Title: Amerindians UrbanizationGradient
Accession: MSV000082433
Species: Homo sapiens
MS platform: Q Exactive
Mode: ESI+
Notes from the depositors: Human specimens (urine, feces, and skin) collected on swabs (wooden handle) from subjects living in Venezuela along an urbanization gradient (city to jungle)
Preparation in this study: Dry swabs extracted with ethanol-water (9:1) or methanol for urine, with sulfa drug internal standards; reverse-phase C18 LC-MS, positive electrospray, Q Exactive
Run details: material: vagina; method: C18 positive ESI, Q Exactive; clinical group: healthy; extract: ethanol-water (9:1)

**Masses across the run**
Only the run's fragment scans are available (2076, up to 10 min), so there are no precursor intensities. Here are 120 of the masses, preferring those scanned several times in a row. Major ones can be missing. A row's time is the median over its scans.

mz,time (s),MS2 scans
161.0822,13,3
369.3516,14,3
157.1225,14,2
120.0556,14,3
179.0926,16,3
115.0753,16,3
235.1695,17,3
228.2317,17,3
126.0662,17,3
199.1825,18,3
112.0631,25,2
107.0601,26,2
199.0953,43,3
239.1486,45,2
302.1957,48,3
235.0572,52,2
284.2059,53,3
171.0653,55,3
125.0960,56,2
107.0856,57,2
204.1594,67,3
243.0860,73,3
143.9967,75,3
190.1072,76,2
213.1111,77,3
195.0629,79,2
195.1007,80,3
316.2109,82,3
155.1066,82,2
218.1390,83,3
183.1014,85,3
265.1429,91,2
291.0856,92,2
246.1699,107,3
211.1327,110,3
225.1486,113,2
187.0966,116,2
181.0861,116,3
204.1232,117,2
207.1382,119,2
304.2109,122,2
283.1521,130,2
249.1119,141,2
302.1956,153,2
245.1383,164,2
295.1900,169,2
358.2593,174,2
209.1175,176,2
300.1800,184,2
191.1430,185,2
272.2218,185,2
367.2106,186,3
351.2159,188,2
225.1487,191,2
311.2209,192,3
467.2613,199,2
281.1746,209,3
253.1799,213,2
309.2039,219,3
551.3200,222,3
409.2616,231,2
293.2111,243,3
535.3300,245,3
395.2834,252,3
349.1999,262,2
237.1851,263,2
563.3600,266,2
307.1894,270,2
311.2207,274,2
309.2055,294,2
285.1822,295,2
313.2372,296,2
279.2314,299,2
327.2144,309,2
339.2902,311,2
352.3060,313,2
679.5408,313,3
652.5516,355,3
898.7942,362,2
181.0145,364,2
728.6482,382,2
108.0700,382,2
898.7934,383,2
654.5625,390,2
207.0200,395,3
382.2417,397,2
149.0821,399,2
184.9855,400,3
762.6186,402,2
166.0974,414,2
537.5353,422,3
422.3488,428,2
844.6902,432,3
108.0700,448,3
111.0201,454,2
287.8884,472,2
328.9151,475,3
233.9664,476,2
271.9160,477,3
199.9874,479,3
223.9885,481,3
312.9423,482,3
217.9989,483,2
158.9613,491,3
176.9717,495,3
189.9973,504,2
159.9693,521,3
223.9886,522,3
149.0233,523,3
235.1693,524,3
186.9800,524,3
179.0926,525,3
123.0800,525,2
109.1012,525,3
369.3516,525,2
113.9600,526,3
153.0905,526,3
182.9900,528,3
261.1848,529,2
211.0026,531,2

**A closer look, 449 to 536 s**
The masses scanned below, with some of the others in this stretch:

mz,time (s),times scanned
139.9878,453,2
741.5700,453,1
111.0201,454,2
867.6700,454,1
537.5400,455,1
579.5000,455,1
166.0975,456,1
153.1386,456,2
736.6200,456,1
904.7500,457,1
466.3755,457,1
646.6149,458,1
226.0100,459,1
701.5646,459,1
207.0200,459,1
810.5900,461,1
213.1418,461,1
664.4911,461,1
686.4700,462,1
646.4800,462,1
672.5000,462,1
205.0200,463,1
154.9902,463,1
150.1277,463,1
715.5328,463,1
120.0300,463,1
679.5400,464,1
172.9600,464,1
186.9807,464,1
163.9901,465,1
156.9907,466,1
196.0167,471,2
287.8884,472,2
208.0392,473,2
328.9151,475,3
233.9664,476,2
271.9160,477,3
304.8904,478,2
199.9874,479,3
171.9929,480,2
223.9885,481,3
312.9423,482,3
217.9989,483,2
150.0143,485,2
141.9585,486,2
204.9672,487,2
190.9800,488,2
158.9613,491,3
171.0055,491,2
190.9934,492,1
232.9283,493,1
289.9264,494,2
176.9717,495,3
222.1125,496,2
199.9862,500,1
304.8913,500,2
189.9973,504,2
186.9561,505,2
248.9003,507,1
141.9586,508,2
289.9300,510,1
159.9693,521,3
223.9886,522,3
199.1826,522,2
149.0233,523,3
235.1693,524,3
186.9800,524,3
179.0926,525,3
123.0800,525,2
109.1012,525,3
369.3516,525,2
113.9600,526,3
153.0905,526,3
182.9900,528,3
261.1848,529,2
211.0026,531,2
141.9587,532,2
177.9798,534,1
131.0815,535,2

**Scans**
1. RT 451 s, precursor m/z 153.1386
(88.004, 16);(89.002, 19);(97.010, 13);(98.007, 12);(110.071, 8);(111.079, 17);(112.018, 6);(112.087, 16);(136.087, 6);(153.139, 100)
Ion formula C9H17N2+; adduct and structure open. This scan alone may not settle the call.

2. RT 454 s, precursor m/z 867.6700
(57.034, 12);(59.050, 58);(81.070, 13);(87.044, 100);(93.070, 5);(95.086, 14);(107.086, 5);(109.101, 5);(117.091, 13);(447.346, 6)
Small ions: 109.101 C8H13+, 107.086 C8H11+, 95.086 C7H11+, 87.044 C4H7O2+, 81.070 C6H9+, 59.050 C3H7O+, 57.034 C3H5O+.

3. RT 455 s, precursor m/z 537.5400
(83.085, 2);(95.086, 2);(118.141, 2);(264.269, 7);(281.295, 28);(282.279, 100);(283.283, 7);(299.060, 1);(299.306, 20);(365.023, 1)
[M+H]+ of C34H68N2O2; probably N-[2-(hexadecanoylamino)ethyl]hexadecanamide, CCCCCCCCCCCCCCCC(=O)NCCNC(=O)CCCCCCCCCCCCCCC or a near isomer. Class: Fatty Acyls.
Assigned peaks: m/z 299.306 C18H39N2O+; m/z 282.279 C18H36NO+; m/z 281.295 C18H37N2+; m/z 264.269 C18H34N+

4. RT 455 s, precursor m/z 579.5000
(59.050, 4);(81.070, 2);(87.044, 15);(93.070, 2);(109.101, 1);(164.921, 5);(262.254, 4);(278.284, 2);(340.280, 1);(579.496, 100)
Small ions: 93.070 C7H9+, 87.044 C4H7O2+, 81.070 C6H9+, 59.050 C3H7O+.

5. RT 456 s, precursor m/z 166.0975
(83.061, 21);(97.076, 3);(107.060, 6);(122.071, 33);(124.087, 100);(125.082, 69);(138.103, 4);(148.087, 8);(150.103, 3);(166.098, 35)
Ion C8H12N3O+, likely [M+H]+ of C8H11N3O; structure open.
Structure candidates for C8H11N3O [M+H]+, most likely first: N-[(2-methylpyrimidin-4-yl)methyl]acetamide, CC(=O)NCc1ccnc(C)n1, p=0.05; CC(=O)Cc1cnc(C)nc1N (in silico), p=0.05; Cc1ncc(CCC=O)c(N)n1 (in silico), p=0.03; other, p=0.87
Assigned peaks: m/z 166.098 C8H12N3O+ (precursor); m/z 148.087 C8H10N3+ loss of H2O; m/z 124.087 C6H10N3+ loss of C2H2O; m/z 122.071 C6H8N3+ loss of C2H4O; m/z 107.060 C6H7N2+ loss of C2H5NO; m/z 83.061 C4H7N2+ loss of C4H5NO

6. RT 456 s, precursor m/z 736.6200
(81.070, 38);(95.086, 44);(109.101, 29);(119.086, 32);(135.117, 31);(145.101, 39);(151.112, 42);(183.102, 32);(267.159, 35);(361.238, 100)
Small ions: 145.101 C11H13+, 135.117 C10H15+, 119.086 C9H11+, 109.101 C8H13+, 95.086 C7H11+, 81.070 C6H9+. Tentative formulas, best first: C41H87NO7P+ 0.20.

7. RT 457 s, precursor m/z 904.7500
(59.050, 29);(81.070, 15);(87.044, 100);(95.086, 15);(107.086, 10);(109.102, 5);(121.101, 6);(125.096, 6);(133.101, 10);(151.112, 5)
Small ions: 109.102 C8H13+, 107.086 C8H11+, 95.086 C7H11+, 87.044 C4H7O2+, 81.070 C6H9+, 59.050 C3H7O+.

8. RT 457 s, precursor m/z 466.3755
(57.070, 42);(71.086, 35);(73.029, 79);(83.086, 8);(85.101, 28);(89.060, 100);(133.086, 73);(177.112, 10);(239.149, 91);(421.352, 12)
Ion C24H52NO7+, likely [M+NH4]+ of C24H48O7; structure open. Class: Carboxylic acids and derivatives.
Structure candidates for C24H48O7 [M+NH4]+, most likely first: CCCCCCCCCCCCCC(=O)OCCOCCOCCOCCOCCO, p=0.07; CCCCCCCCCCCCCOCCOCCOCCOCCOCCOC=O (in silico), p=0.07; CCCCCCCCCCCCOCCOCCOCCOCCOCCOC(C)=O, p=0.04; other, p=0.82
Assigned peaks: m/z 421.352 C23H49O6+ loss of CH3NO; m/z 239.149 C10H23O6+; m/z 85.101 C6H13+; m/z 83.086 C6H11+; m/z 73.029 C3H5O2+; m/z 71.086 C5H11+; m/z 57.070 C4H9+

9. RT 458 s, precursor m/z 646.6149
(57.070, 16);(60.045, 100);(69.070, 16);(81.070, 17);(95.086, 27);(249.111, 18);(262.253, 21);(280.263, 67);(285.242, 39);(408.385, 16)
A weak lead: Cer 42:2;O3, C42H81NO4, [M+H-H2O]+.
Assigned peaks: m/z 408.385 C26H50NO2+; m/z 285.242 C17H33O3+; m/z 280.263 C18H34NO+; m/z 262.253 C18H32N+; m/z 95.086 C7H11+; m/z 81.070 C6H9+; m/z 69.070 C5H9+; m/z 60.045 C2H6NO+; m/z 57.070 C4H9+

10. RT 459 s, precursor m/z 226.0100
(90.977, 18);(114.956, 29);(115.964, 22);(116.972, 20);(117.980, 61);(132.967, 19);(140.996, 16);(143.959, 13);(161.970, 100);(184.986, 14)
Reads as inorganic or metal-containing ion.

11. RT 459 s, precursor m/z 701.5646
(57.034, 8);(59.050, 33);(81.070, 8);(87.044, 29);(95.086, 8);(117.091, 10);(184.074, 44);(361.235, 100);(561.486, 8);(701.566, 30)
Small ions: 95.086 C7H11+, 87.044 C4H7O2+, 81.070 C6H9+, 59.050 C3H7O+, 57.034 C3H5O+.

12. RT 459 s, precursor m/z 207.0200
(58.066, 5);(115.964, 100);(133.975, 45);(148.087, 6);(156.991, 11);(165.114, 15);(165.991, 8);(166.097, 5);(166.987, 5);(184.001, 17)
Reads as inorganic or metal-containing ion. This scan alone may not settle the call.

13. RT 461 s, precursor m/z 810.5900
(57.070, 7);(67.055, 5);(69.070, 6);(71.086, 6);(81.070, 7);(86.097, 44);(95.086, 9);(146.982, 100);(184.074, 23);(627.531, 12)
Small ions: 95.086 C7H11+, 86.097 C5H12N+, 81.070 C6H9+, 71.086 C5H11+, 69.070 C5H9+, 67.055 C5H7+, 57.070 C4H9+.

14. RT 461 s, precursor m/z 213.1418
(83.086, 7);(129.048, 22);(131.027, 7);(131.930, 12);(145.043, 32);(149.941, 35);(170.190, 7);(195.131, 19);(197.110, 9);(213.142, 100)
Mass differences fit H2O to 195.131. Small ions: 83.086 C6H11+.

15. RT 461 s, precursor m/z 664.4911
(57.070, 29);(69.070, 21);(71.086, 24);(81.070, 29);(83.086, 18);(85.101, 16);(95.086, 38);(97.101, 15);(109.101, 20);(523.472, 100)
phosphatidylethanolamine; PE 30:0; C35H70NO8P; [M+H]+. Only the total of carbons and double bonds is known.
Assigned peaks: m/z 523.472 C33H63O4+ loss of C2H8NO4P; m/z 109.101 C8H13+; m/z 97.101 C7H13+; m/z 95.086 C7H11+; m/z 85.101 C6H13+; m/z 83.086 C6H11+; m/z 81.070 C6H9+; m/z 71.086 C5H11+; m/z 69.070 C5H9+; m/z 57.070 C4H9+

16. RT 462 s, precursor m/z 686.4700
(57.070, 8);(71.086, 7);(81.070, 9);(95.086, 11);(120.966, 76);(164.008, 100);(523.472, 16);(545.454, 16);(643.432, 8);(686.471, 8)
Appears at about the same time as scan 15, and together they fit one molecule, C35H70NO8P, as [M+H]+ there and [M+Na]+ here. That would make the ion C35H70NNaO8P+.
Assigned peaks: m/z 686.471 C35H70NNaO8P+ (precursor); m/z 643.432 C33H65NaO8P+ loss of C2H5N; m/z 545.454 C33H62NaO4+ loss of C2H8NO4P; m/z 164.008 C2H8NNaO4P+; m/z 95.086 C7H11+; m/z 81.070 C6H9+; m/z 71.086 C5H11+; m/z 57.070 C4H9+

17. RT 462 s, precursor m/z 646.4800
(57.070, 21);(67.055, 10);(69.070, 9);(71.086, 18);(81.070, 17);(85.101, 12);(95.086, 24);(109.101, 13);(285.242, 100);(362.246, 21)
A weak lead: PE O-30:2, C35H68NO7P, [M+H]+.
Assigned peaks: m/z 362.246 C18H37NO4P+; m/z 285.242 C17H33O3+; m/z 109.101 C8H13+; m/z 95.086 C7H11+; m/z 85.101 C6H13+; m/z 81.070 C6H9+; m/z 71.086 C5H11+; m/z 69.070 C5H9+; m/z 67.055 C5H7+; m/z 57.070 C4H9+

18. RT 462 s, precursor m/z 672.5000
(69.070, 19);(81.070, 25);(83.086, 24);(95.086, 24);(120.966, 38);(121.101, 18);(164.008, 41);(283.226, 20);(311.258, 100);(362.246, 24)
Ion C37H71NO7P+, likely [M+H]+ of C37H70NO7P; structure open.
Assigned peaks: m/z 311.258 C19H35O3+; m/z 283.226 C17H31O3+; m/z 95.086 C7H11+; m/z 83.086 C6H11+; m/z 81.070 C6H9+; m/z 69.070 C5H9+

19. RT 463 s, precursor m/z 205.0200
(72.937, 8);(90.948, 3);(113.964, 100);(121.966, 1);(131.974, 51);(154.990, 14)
Reads as inorganic or metal-containing ion.

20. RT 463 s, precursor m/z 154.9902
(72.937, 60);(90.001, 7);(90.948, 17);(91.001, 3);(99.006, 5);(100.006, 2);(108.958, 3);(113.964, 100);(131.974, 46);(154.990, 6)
Reads as inorganic or metal-containing ion.

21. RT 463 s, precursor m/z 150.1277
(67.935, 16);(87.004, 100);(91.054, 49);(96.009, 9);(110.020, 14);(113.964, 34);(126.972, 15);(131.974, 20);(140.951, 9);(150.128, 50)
Ion formula C10H16N+; adduct and structure open. Some main peaks are unassigned, so the spectrum may be mixed.

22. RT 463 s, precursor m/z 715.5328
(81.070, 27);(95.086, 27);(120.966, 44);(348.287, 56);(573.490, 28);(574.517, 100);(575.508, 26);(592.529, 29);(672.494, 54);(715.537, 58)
Mass differences fit C2H8NO4P to 574.517. Small ions: 95.086 C7H11+, 81.070 C6H9+.

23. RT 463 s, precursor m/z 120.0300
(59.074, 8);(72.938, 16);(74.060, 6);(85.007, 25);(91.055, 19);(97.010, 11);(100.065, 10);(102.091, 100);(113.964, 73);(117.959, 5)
No confident match or formula.

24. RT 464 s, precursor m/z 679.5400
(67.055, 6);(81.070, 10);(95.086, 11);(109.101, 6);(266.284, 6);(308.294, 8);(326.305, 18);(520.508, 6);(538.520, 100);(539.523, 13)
Lipid PE-Cer 34:0;O3 (C36H75N2O7P, [M+H]+); chains and positions are not fixed.
Assigned peaks: m/z 538.520 C34H68NO3+ loss of C2H8NO4P; m/z 520.508 C34H66NO2+; m/z 326.305 C20H40NO2+; m/z 308.294 C20H38NO+; m/z 266.284 C18H36N+; m/z 109.101 C8H13+; m/z 95.086 C7H11+; m/z 81.070 C6H9+; m/z 67.055 C5H7+

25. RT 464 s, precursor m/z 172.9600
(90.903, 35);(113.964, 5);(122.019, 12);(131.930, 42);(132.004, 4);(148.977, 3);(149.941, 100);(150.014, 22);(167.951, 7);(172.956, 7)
Reads as inorganic or metal-containing ion.

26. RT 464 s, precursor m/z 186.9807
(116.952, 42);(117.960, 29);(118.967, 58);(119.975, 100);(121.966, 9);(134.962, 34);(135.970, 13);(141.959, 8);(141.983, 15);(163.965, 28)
Reads as inorganic or metal-containing ion.

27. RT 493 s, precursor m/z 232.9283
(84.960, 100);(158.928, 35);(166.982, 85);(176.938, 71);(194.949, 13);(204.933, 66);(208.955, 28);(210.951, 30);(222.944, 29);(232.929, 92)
Reads as inorganic or metal-containing ion.

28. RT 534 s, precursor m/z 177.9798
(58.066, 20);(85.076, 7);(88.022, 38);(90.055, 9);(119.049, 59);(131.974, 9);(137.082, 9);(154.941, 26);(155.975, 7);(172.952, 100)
Probably not a sample metabolite as such: iron adduct ion, FeC3H8NO4+.

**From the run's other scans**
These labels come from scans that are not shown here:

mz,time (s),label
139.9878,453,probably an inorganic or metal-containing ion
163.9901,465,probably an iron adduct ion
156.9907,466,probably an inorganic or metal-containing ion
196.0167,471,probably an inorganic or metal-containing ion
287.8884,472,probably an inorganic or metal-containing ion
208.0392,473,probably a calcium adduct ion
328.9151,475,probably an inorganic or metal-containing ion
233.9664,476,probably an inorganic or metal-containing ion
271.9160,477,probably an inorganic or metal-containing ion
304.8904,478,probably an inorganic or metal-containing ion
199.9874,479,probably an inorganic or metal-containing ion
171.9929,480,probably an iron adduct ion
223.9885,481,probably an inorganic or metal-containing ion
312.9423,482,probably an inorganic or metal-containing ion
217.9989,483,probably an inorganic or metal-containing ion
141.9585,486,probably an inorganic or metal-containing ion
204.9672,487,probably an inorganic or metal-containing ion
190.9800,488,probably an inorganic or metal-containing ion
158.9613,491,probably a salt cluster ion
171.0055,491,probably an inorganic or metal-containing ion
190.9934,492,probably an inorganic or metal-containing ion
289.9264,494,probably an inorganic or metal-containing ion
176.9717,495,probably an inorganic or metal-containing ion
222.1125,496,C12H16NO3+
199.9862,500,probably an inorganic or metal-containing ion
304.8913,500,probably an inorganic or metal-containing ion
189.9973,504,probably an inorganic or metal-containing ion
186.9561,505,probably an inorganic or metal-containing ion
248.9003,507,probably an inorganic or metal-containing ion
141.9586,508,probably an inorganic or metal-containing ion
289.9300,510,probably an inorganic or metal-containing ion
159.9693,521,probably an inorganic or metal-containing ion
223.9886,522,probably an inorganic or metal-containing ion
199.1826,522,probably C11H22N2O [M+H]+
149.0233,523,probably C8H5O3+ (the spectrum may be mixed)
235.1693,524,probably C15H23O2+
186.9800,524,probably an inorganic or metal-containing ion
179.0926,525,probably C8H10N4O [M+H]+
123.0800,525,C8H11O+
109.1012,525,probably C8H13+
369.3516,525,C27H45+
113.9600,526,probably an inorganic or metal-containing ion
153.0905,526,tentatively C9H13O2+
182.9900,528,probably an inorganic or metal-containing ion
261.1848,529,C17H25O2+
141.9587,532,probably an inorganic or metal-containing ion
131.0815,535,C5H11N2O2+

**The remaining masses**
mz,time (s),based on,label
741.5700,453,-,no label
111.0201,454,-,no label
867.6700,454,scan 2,no label
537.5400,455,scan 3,"likely N-[2-(hexadecanoylamino)ethyl]hexadecanamide or an isomer, C34H68N2O2 [M+H]+, usually a lab contaminant"
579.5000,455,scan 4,no label
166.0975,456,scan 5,probably C8H11N3O [M+H]+
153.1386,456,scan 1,probably C9H17N2+
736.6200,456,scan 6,no label
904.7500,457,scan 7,no label
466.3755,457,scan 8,probably C24H48O7 [M+NH4]+
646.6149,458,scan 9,"tentatively Cer 42:2;O3, C42H81NO4 [M+H-H2O]+"
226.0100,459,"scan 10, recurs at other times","probably an inorganic or metal-containing ion (perhaps background, or a peak's tail)"
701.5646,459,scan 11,no label
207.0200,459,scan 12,probably an inorganic or metal-containing ion
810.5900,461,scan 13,no label
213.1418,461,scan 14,no label
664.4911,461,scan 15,"PE 30:0, C35H70NO8P [M+H]+"
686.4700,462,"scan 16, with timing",probably [M+Na]+ of the molecule that gives 664.4911 (PE 30:0)
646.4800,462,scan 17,"tentatively PE O-30:2, C35H68NO7P [M+H]+"
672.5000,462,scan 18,probably C37H70NO7P [M+H]+
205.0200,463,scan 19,probably an inorganic or metal-containing ion
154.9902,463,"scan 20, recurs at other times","probably an inorganic or metal-containing ion (perhaps background, or a peak's tail)"
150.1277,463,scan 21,probably C10H16N+ (the spectrum may be mixed)
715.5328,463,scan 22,no label
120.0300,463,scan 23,no label
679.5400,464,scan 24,"PE-Cer 34:0;O3, C36H75N2O7P [M+H]+"
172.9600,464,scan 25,probably an inorganic or metal-containing ion
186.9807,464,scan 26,probably an inorganic or metal-containing ion
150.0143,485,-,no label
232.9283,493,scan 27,probably an inorganic or metal-containing ion
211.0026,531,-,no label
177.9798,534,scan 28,probably an iron adduct ion

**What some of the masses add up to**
- At 461 s, 2 masses probably come from one molecule, PE 30:0 (C35H70NO8P): 664.4911 [M+H]+ and 686.4700 [M+Na]+.